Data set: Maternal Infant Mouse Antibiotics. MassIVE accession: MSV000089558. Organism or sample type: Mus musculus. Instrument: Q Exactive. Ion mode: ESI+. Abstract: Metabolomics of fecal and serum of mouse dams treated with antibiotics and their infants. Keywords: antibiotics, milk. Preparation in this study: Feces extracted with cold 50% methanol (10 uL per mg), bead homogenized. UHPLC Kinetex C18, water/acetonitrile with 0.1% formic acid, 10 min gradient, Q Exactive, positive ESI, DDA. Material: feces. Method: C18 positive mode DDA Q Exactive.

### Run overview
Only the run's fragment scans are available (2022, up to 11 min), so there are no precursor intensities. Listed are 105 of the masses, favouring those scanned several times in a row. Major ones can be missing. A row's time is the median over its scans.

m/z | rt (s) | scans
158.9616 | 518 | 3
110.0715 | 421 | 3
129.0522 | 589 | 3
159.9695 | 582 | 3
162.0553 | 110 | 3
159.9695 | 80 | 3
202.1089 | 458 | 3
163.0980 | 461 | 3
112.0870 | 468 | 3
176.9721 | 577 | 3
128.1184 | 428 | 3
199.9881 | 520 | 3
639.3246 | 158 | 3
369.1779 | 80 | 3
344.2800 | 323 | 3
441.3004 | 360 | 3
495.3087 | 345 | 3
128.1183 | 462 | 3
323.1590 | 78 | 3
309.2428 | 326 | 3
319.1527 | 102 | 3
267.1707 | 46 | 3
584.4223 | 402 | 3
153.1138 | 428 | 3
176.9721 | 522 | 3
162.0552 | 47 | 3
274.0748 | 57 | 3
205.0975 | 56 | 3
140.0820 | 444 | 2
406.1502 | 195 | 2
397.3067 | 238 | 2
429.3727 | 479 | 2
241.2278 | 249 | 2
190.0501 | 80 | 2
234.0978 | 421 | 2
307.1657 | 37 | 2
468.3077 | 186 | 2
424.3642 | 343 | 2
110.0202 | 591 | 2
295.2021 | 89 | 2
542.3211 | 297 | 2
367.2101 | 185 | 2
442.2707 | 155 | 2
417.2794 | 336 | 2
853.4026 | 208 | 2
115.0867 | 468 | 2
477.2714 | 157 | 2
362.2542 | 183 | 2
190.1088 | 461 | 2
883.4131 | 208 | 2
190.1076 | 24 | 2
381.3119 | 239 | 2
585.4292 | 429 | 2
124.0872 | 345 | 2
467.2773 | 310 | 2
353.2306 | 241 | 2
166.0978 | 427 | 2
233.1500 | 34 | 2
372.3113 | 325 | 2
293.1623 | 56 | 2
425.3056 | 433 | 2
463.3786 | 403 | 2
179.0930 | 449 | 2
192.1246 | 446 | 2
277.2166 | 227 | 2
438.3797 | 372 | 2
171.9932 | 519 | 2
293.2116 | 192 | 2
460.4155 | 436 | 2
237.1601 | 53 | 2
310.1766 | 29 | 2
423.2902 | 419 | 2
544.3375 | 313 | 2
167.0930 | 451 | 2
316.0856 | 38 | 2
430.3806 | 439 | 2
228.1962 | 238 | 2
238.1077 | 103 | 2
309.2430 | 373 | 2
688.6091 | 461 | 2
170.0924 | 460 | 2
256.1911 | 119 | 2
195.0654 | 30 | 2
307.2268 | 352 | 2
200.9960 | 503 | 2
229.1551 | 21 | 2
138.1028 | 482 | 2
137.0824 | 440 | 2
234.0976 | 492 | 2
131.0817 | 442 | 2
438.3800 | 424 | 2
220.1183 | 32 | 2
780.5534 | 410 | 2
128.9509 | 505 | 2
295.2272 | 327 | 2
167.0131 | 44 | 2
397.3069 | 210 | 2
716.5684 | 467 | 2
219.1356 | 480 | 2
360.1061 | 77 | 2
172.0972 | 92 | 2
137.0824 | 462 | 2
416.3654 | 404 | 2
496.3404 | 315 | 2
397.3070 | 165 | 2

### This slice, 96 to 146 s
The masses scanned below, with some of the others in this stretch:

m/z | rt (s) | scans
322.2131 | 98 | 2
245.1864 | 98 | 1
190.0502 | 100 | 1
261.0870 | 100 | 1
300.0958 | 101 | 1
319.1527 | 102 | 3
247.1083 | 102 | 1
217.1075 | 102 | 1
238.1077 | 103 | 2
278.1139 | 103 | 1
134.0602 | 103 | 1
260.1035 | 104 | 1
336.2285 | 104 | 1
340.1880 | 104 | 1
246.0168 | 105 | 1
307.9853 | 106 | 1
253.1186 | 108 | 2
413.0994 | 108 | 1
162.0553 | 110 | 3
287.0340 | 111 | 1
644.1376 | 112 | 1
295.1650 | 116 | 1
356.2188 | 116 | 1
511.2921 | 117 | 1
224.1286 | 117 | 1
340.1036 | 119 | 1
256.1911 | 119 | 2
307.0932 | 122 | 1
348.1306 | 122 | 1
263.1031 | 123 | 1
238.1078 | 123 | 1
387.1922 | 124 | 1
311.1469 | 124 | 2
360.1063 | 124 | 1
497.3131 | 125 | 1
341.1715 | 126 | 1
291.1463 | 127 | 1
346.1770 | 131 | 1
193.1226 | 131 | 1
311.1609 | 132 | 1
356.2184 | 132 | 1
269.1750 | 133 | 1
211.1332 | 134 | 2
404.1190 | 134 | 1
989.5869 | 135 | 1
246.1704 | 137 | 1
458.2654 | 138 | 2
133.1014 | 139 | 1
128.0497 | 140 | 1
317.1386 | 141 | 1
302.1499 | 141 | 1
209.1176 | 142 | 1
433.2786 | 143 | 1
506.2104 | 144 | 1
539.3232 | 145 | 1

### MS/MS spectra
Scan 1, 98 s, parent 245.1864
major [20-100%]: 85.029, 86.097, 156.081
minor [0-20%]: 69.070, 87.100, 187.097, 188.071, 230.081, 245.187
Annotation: Tentatively Leucylleucine, CC(C)CC(N)C(=O)NC(CC(C)C)C(=O)O or a related isomer (C12H24N2O3, [M+H]+).
Peak assignments:
69.070: C5H9+
85.029: C4H5O2+
86.097: C5H12N+
245.187: C12H25N2O3+ (precursor)

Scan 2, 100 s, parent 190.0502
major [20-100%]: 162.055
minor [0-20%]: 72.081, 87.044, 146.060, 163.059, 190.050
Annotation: Tentatively Kynurenic acid, O=C(O)c1cc(=O)c2ccccc2[nH]1 or a related isomer (C10H7NO3, [M+H]+).
Chance of each structure for C10H7NO3 [M+H]+:
Kynurenic acid, O=C(O)c1cc(=O)c2ccccc2[nH]1 (37%)
other (63%)
Peak assignments:
146.060: C9H8NO+ loss of CO2
162.055: C9H8NO2+ loss of CO
190.050: C10H8NO3+ (precursor)

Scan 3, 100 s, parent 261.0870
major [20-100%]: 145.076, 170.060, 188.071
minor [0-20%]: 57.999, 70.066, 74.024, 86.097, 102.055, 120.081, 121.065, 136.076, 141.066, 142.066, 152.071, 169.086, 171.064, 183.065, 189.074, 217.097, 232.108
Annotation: [M+H]+ of C13H12N2O4; best candidate, uncertain: O=C(O)C1Cc2c([nH]c3ccccc23)C(C(=O)O)N1.
Chance of each structure for C13H12N2O4 [M+H]+:
O=C(O)C1Cc2c([nH]c3ccccc23)C(C(=O)O)N1 (69%)
other (31%)
Peak assignments:
70.066: C4H8N+
74.024: C2H4NO2+
102.055: C4H8NO2+
120.081: C8H10N+
121.065: C8H9O+
136.076: C8H10NO+
141.066: C6H9N2O2+
142.066: C10H8N+
145.076: C9H9N2+
152.071: C8H10NO2+
170.060: C11H8NO+ loss of C2H5NO3
183.065: C9H11O4+ loss of C4H2N2
188.071: C11H10NO2+ loss of C2H3NO2
217.097: C12H13N2O2+ loss of CO2

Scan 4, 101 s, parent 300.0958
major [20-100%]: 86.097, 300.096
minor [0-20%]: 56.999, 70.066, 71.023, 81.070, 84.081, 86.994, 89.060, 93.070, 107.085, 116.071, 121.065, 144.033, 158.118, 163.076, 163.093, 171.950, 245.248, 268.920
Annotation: Likely formula C13H15N3O4 ([M+Na]+, ion C13H15N3NaO4+). Another ion of the same compound would help confirm this.
Peak assignments:
70.066: C4H8N+
81.070: C6H9+
84.081: C5H10N+
86.097: C5H12N+
89.060: C4H9O2+
93.070: C7H9+
107.085: C8H11+
116.071: C5H10NO2+
121.065: C8H9O+
163.076: C10H11O2+
300.096: C13H15N3NaO4+ (precursor)

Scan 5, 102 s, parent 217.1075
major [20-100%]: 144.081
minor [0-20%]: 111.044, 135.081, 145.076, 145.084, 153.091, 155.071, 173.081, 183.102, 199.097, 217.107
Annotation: The ion is C10H17O5+. This scan alone may not settle the call. Much of the strong signal is not assigned to this ion.

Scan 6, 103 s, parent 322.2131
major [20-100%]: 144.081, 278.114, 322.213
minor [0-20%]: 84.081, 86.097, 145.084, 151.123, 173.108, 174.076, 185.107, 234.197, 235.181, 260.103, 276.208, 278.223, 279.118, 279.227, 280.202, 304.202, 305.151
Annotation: Ion formula probably C17H28N3O3+. This scan alone may not settle the call.
Chance of each structure for C17H27N3O3 [M+H]+:
CC(=O)NC(CCCCNCCCCc1cccnc1)C(=O)O (in silico) (12%)
other (88%)
Peak assignments:
84.081: C5H10N+
86.097: C5H12N+
144.081: C10H10N+
151.123: C9H15N2+
173.108: C11H13N2+
234.197: C14H24N3+ loss of C3H4O3
235.181: C14H23N2O+ loss of C3H5NO2
276.208: C16H26N3O+ loss of CH2O2
278.223: C16H28N3O+ loss of CO2
280.202: C15H26N3O2+ loss of C2H2O
304.202: C17H26N3O2+ loss of H2O
322.213: C17H28N3O3+ (precursor)

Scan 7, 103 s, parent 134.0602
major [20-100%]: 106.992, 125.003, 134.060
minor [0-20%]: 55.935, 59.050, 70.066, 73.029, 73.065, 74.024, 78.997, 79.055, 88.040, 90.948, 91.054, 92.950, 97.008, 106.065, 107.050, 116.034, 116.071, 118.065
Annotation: Ion formula probably C8H8NO+.

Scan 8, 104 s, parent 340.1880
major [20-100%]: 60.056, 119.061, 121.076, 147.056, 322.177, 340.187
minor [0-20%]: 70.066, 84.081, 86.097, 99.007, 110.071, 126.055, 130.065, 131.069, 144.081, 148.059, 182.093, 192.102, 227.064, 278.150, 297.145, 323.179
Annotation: Likely formula C16H25N3O5 ([M+H]+, ion C16H26N3O5+). This scan alone may not settle the call.
Peak assignments:
70.066: C4H8N+
84.081: C5H10N+
86.097: C5H12N+
99.007: C4H3O3+
110.071: C5H8N3+
119.061: C7H7N2+
121.076: C7H9N2+
126.055: C6H8NO2+
130.065: C9H8N+
144.081: C10H10N+
147.056: C8H7N2O+
182.093: C8H12N3O2+
192.102: C11H14NO2+
278.150: C14H20N3O3+ loss of C2H6O2
297.145: C14H21N2O5+ loss of C2H5N
322.177: C16H24N3O4+ loss of H2O
340.187: C16H26N3O5+ (precursor)

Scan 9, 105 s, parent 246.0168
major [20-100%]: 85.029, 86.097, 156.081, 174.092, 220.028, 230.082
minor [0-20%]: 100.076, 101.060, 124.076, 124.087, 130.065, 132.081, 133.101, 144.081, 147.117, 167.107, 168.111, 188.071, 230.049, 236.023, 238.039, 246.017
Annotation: Ion formula probably C10H9KNO4+. Another ion of the same compound would help confirm this. Much of the strong signal is not assigned to this ion.

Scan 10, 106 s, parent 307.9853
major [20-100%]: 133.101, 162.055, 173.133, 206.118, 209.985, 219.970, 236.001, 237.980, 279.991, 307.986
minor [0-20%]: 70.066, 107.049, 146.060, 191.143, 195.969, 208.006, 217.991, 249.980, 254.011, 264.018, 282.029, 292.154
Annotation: Likely metal adduct ion.

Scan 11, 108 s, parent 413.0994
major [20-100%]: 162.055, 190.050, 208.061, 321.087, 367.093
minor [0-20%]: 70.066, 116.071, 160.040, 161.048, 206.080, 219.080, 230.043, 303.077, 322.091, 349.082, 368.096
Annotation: Ion formula probably C20H17N2O8+.
Peak assignments:
70.066: C4H8N+
160.040: C9H6NO2+
162.055: C9H8NO2+
190.050: C10H8NO3+
208.061: C10H10NO4+
219.080: C16H11O+
303.077: C18H11N2O3+
321.087: C18H13N2O4+ loss of C2H4O4
349.082: C19H13N2O5+ loss of CH2O2 + H2O
367.093: C19H15N2O6+ loss of CH2O2

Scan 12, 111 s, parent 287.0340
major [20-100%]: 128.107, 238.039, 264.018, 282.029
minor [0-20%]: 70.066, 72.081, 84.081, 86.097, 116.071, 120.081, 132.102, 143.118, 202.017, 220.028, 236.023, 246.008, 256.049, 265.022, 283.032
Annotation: Fragments with one fitting formula: 86.097 C5H12N+, 84.081 C5H10N+, 72.081 C4H10N+, 70.066 C4H8N+.

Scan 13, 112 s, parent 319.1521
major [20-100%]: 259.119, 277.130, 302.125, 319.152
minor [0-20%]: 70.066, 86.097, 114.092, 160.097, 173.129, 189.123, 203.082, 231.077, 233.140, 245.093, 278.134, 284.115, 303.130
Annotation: Ion formula probably C14H19N6O3+.
Peak assignments:
70.066: C4H8N+
86.097: C5H12N+
114.092: C6H12NO+
160.097: C7H14NO3+
203.082: C11H11N2O2+
231.077: C12H11N2O3+ loss of C2H8N4
233.140: C12H17N4O+ loss of C2H2N2O2
259.119: C13H15N4O2+ loss of CH4N2O
277.130: C13H17N4O3+ loss of CH2N2
284.115: C14H14N5O2+ loss of H2O + NH3
302.125: C14H16N5O3+ loss of NH3
319.152: C14H19N6O3+ (precursor)

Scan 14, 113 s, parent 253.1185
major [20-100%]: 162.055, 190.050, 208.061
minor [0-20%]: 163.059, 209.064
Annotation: Likely formula C12H13NO4 ([M+NH4]+, ion C12H17N2O4+).
Peak assignments:
162.055: C9H8NO2+ loss of C3H9NO2
190.050: C10H8NO3+
208.061: C10H10NO4+ loss of C2H7N

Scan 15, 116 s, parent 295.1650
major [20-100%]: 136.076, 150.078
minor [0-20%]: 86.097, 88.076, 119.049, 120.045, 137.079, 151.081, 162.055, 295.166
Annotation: Likely formula C15H22N2O4 ([M+H]+, ion C15H23N2O4+). Class: Carboxylic acids and derivatives.
Chance of each structure for C15H22N2O4 [M+H]+:
H-Tyr-Ile-OH, CCC(C)C(NC(=O)C(N)Cc1ccc(O)cc1)C(=O)O (15%)
H-Tyr-Leu-OH, CC(C)CC(NC(=O)C(N)Cc1ccc(O)cc1)C(=O)O (3%)
other (82%)
Peak assignments:
86.097: C5H12N+
88.076: C4H10NO+
119.049: C8H7O+
120.045: C7H6NO+
136.076: C8H10NO+
162.055: C9H8NO2+
295.166: C15H23N2O4+ (precursor)

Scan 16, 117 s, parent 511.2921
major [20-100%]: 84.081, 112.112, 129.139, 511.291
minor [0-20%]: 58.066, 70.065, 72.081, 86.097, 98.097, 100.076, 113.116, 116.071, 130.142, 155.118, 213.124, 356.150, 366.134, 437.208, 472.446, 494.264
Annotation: Ion formula probably C28H39N4O5+.
Peak assignments:
58.066: C3H8N+
70.065: C4H8N+
72.081: C4H10N+
84.081: C5H10N+
86.097: C5H12N+
98.097: C6H12N+
100.076: C5H10NO+
112.112: C7H14N+
116.071: C5H10NO2+
129.139: C7H17N2+
155.118: C8H15N2O+
213.124: C10H17N2O3+
356.150: C20H22NO5+
366.134: C21H20NO5+
437.208: C25H29N2O5+ loss of C3H10N2
511.291: C28H39N4O5+ (precursor)

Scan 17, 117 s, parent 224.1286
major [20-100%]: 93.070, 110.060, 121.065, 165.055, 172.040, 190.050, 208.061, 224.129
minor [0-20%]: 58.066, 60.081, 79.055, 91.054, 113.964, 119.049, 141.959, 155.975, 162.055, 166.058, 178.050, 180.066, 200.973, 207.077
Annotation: Ion formula probably C12H18NO3+.
Peak assignments:
58.066: C3H8N+
60.081: C3H10N+
79.055: C6H7+
91.054: C7H7+
93.070: C7H9+
110.060: C6H8NO+
119.049: C8H7O+
121.065: C8H9O+
162.055: C9H8NO2+
165.055: C9H9O3+ loss of C3H9N
180.066: C9H10NO3+ loss of C3H8
224.129: C12H18NO3+ (precursor)

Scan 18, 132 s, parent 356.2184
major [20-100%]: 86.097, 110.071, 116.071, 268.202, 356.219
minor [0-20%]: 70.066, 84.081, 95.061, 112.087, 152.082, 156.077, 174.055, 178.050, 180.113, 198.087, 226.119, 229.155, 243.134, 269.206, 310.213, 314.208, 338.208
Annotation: Ion formula probably C17H30N3O5+.
Chance of each structure for C17H29N3O5 [M+H]+:
N(alpha)-acetyl-N(tele)-(1,4-dihydroxynonan-3-yl)-histidine, CCCCCC(O)C(CCO)n1cnc(CC(NC(C)=O)C(=O)O)c1 (40%)
other (60%)
Peak assignments:
70.066: C4H8N+
84.081: C5H10N+
86.097: C5H12N+
95.061: C5H7N2+
110.071: C5H8N3+
112.087: C5H10N3+
116.071: C5H10NO2+
152.082: C7H10N3O+
156.077: C6H10N3O2+
174.055: C10H8NO2+
178.050: C9H8NO3+
180.113: C9H14N3O+
198.087: C8H12N3O3+
226.119: C10H16N3O3+
229.155: C11H21N2O3+
243.134: C11H19N2O4+
268.202: C14H26N3O2+ loss of C3H4O3
310.213: C16H28N3O3+ loss of CH2O2
314.208: C15H28N3O4+ loss of C2H2O
338.208: C17H28N3O4+ loss of H2O
356.219: C17H30N3O5+ (precursor)

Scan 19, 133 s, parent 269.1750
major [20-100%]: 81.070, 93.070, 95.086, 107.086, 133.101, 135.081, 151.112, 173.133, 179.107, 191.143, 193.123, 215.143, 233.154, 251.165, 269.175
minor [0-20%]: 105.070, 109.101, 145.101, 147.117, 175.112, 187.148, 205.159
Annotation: Level 3: related to the [M+H]+ ion of Verrucarol, CC1=CC2OC3CC(O)C(C)(C2(CO)CC1)C31CO1, with +H2 (+2.0157 Da). So [M+H]+ of C15H24O4. The scaffold is a hypothesis.
Peak assignments:
81.070: C6H9+
93.070: C7H9+
95.086: C7H11+
105.070: C8H9+
107.086: C8H11+
109.101: C8H13+
133.101: C10H13+
135.081: C9H11O+
145.101: C11H13+
147.117: C11H15+
173.133: C13H17+
175.112: C12H15O+
187.148: C14H19+
191.143: C13H19O+ loss of C2H6O3
205.159: C14H21O+ loss of CH2O2 + H2O
215.143: C15H19O+ loss of 3 H2O
233.154: C15H21O2+ loss of 2 H2O
251.165: C15H23O3+ loss of H2O
269.175: C15H25O4+ (precursor)

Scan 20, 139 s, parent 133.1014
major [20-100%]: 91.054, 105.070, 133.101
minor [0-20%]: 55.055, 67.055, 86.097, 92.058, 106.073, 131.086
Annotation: The ion is best explained as C10H13+.
Peak assignments:
55.055: C4H7+ loss of C6H6
67.055: C5H7+ loss of C5H6
91.054: C7H7+ loss of C3H6
105.070: C8H9+ loss of C2H4
133.101: C10H13+ (precursor)

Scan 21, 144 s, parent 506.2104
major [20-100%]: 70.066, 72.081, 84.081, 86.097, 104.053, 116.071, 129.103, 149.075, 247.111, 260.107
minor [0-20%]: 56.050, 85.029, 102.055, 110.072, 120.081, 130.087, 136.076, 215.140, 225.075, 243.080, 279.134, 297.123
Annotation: Likely formula C20H35N5O6S2 ([M+H]+, ion C20H36N5O6S2+).
Chance of each structure for C20H35N5O6S2 [M+H]+:
CSCCC(N)C(=O)NC(CCC(N)=O)C(=O)NC(CCSC)C(=O)N1CCCC1C(=O)O (in silico) (17%)
other (83%)
Peak assignments:
56.050: C3H6N+
70.066: C4H8N+
72.081: C4H10N+
84.081: C5H10N+
85.029: C4H5O2+
86.097: C5H12N+
102.055: C4H8NO2+
104.053: C4H10NS+
110.072: C5H8N3+
116.071: C5H10NO2+
120.081: C8H10N+
129.103: C6H13N2O+
130.087: C6H12NO2+
136.076: C8H10NO+
149.075: C5H13N2OS+
215.140: C10H19N2O3+
225.075: C11H13O5+
279.134: C14H19N2O4+

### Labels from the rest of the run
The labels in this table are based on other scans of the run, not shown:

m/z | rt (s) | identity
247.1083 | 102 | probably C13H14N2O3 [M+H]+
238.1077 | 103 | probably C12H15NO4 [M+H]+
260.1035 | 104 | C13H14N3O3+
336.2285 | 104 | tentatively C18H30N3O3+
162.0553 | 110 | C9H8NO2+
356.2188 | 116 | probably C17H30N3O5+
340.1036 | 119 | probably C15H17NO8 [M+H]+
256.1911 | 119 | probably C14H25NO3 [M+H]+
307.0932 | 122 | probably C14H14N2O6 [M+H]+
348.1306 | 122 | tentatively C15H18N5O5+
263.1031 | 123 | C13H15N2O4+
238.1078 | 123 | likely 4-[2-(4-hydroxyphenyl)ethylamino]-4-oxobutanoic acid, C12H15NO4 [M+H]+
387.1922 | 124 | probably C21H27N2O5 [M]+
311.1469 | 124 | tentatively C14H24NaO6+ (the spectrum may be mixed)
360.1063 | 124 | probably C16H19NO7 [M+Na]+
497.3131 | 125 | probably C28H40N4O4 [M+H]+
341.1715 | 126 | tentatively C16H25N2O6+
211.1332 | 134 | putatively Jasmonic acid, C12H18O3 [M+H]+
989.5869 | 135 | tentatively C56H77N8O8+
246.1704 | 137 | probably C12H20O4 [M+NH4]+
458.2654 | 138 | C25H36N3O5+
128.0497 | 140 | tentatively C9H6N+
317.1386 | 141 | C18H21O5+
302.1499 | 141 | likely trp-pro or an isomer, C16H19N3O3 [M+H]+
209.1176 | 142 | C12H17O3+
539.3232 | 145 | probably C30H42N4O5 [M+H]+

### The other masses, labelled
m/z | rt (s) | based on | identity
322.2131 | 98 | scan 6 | tentatively C17H28N3O3+
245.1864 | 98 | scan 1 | tentatively Leucylleucine or an isomer, C12H24N2O3 [M+H]+
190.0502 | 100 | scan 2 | tentatively Kynurenic acid or an isomer, C10H7NO3 [M+H]+
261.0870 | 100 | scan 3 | tentatively O=C(O)C1Cc2c([nH]c3ccccc23)C(C(=O)O)N1, C13H12N2O4 [M+H]+
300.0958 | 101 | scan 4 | probably C13H15N3O4 [M+Na]+
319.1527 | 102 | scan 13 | tentatively C14H19N6O3+
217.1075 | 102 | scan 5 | probably C10H17O5+ (the spectrum may be mixed)
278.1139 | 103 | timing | probably [M+H]+ of the molecule that gives 300.0958 (C13H15N3O4)
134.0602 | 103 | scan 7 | tentatively C8H8NO+
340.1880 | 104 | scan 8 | probably C16H25N3O5 [M+H]+
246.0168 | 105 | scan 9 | tentatively C10H9KNO4+ (the spectrum may be mixed)
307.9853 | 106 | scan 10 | probably a metal adduct ion
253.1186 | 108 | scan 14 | probably C12H13NO4 [M+NH4]+
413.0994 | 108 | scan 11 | tentatively C20H17N2O8+
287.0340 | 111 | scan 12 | unassigned
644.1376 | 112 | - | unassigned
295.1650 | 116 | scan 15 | probably C15H22N2O4 [M+H]+
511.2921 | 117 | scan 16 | tentatively C28H39N4O5+
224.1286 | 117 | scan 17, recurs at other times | tentatively C12H18NO3+ (perhaps background, or a peak's tail)
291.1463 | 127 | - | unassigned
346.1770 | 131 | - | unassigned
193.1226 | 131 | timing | probably [M+H-H2O]+ of the molecule that gives 211.1332 (putatively Jasmonic acid)
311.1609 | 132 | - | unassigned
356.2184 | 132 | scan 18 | tentatively C17H30N3O5+
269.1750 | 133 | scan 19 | probably C15H24O4 [M+H]+
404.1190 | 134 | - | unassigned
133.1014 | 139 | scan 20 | C10H13+
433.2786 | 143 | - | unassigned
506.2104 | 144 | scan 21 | probably C20H35N5O6S2 [M+H]+

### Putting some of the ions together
- At 101 s, 2 masses probably come from one molecule, C13H15N3O4: 300.0958 [M+Na]+ and 278.1139 [M+H]+.
- At 134 s, 2 masses probably come from one molecule, putatively Jasmonic acid (C12H18O3): 211.1332 [M+H]+ and 193.1226 [M+H-H2O]+.